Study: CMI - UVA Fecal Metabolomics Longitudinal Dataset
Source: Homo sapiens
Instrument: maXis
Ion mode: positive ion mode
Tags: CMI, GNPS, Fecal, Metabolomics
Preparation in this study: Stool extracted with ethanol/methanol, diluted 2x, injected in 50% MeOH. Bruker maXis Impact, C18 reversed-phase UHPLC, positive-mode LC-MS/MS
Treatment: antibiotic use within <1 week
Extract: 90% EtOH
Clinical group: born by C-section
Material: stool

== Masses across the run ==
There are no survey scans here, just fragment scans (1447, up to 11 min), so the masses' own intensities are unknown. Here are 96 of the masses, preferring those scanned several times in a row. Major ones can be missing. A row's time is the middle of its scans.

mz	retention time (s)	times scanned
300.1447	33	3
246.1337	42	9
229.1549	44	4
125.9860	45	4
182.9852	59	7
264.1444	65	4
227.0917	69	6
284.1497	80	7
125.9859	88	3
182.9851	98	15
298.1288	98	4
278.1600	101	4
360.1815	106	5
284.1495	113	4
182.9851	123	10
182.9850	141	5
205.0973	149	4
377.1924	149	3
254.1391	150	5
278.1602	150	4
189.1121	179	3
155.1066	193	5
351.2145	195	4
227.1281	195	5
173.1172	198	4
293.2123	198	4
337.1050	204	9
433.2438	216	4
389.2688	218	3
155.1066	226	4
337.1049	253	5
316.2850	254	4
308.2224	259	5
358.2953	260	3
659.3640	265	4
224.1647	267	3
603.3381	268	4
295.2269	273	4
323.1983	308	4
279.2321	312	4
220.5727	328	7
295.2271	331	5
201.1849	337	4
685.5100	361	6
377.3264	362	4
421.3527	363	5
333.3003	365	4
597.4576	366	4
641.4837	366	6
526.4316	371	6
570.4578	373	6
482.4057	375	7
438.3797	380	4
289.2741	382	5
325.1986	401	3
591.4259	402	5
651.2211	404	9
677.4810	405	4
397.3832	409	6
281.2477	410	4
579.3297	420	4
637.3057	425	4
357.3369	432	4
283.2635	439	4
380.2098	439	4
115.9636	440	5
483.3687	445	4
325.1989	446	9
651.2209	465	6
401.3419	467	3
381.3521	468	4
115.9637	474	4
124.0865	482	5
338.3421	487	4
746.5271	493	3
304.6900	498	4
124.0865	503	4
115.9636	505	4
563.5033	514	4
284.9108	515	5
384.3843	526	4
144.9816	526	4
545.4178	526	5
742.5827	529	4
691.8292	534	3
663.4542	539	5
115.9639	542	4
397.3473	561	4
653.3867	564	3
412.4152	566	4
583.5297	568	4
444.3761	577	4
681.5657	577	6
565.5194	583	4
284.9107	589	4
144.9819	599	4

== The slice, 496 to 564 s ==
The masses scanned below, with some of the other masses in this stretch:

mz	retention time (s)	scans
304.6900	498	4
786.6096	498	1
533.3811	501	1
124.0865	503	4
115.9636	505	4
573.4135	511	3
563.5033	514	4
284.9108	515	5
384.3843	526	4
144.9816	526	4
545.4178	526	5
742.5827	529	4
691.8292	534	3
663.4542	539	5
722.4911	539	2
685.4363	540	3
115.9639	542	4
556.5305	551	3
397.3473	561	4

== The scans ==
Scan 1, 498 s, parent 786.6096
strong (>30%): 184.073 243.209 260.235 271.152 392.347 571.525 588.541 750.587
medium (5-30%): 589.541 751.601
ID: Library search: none. Formula: undetermined. Losses from the precursor: 2 H2O to 750.587.

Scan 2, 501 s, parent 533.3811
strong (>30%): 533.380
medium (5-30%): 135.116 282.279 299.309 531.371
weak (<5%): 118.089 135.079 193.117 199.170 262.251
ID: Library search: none. Formula: undetermined. Low-mass fragments fit 135.116 C10H15+.

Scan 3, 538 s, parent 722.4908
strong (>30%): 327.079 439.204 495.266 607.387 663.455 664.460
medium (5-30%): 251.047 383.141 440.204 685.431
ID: Tentative composition C44H69NO5P+.
Fragment ions: 251.047 = C12H12O4P+; 383.141 = C22H24O4P+; 439.204 = C26H32O4P+; 495.266 = C30H40O4P+; 663.455 = C42H64O4P+ (loss of C2H5NO)

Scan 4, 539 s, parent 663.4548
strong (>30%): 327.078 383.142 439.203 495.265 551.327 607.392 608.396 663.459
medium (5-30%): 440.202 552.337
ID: Formula C42H63O4P, ion [M+H]+. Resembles Tris(2,4-di-tert-butylphenyl)phosphate (CC(C)(C)c1ccc(OP(=O)(Oc2ccc(C(C)(C)C)cc2C(C)(C)C)Oc2ccc(C(C)(C)C)cc2C(C)(C)C)c(C(C)(C)C)c1) but not peak for peak; possibly an isomer.
Fragment ions: 327.078 = C18H16O4P+; 439.203 = C26H32O4P+; 495.265 = C30H40O4P+; 551.327 = C34H48O4P+; 552.337 = C34H49O4P+•; 607.392 = C38H56O4P+ (loss of C4H8); 663.459 = precursor

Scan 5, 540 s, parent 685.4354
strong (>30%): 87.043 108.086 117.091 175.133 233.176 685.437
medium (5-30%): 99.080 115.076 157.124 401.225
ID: Elutes with scan 4, and the two masses fit one molecule, C42H63O4P, as [M+H]+ there and [M+Na]+ here. That would make the ion C42H63NaO4P+.

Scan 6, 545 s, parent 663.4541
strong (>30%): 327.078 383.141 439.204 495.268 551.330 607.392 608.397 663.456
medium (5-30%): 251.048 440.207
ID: Putatively Tris(2,4-di-tert-butylphenyl)phosphate (C42H63O4P, [M+H]+): CC(C)(C)c1ccc(OP(=O)(Oc2ccc(C(C)(C)C)cc2C(C)(C)C)Oc2ccc(C(C)(C)C)cc2C(C)(C)C)c(C(C)(C)C)c1.
Fragment ions: 327.078 = C18H16O4P+; 383.141 = C22H24O4P+; 607.392 = C38H56O4P+ (loss of C4H8); 663.456 = precursor

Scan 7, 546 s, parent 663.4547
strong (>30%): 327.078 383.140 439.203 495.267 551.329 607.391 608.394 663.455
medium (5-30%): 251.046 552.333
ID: Level 2: Tris(2,4-di-tert-butylphenyl)phosphate | C42H63O4P | [M+H]+ | CC(C)(C)c1ccc(OP(=O)(Oc2ccc(C(C)(C)C)cc2C(C)(C)C)Oc2ccc(C(C)(C)C)cc2C(C)(C)C)c(C(C)(C)C)c1.
Fragment ions: 327.078 = C18H16O4P+; 383.140 = C22H24O4P+; 439.203 = C26H32O4P+; 495.267 = C30H40O4P+; 551.329 = C34H48O4P+; 607.391 = C38H56O4P+ (loss of C4H8); 663.455 = precursor

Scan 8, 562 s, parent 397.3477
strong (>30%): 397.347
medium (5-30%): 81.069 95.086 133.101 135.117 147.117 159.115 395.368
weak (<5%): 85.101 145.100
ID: Ion formula C28H45O+; adduct and structure open. Likely class: Steroids and steroid derivatives.
Ranked candidates for C28H44O [M+H]+: ergosta-5,7,24(28)-trien-3beta-ol, C=C(CCC(C)C1CCC2C3=CC=C4CC(O)CCC4(C)C3CCC21C)C(C)C 25%; Ergosta-7,22-dien-3-one, CC(C)C(C)C=CC(C)C1CCC2C3=CCC4CC(=O)CCC4(C)C3CCC21C 10%; C#CC(C)CCCC(C)C1CCC2C3CC=C4CC(O)CCC4(C)C3CCC12C 6%; C=C(C)C(C)CCC(C)C1CCC2C3=CC=C4CC(O)CCC4(C)C3CCC21C 6%; Ergosterol, CC(C)C(C)C=CC(C)C1CCC2C3=CC=C4CC(O)CCC4(C)C3CCC21C 5%; not listed 48%
Fragment ions: 81.069 = C6H9+; 85.101 = C6H13+; 95.086 = C7H11+; 133.101 = C10H13+; 135.117 = C10H15+; 145.100 = C11H13+; 147.117 = C11H15+; 397.347 = precursor

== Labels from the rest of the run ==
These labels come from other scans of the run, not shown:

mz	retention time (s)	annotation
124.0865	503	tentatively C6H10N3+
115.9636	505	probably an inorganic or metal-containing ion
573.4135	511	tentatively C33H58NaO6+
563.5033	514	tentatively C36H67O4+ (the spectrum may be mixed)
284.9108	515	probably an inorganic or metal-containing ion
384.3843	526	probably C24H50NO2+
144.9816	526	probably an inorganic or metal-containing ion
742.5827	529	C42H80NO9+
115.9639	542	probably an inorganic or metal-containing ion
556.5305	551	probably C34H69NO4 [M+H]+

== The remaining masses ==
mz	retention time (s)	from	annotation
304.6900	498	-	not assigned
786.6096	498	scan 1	not assigned
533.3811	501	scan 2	not assigned
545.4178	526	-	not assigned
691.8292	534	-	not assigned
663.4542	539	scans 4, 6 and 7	putatively Tris(2,4-di-tert-butylphenyl)phosphate, C42H63O4P [M+H]+, usually a lab contaminant
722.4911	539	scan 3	tentatively C44H69NO5P+
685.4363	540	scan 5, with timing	probably [M+Na]+ of the molecule that gives 663.4542 (putatively Tris(2,4-di-tert-butylphenyl)phosphate), usually a lab contaminant
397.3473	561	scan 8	C28H45O+

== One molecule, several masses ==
- At 539 s, 2 masses probably come from one molecule, putatively Tris(2,4-di-tert-butylphenyl)phosphate (C42H63O4P), usually a lab contaminant: 663.4542 [M+H]+ and 685.4363 [M+Na]+.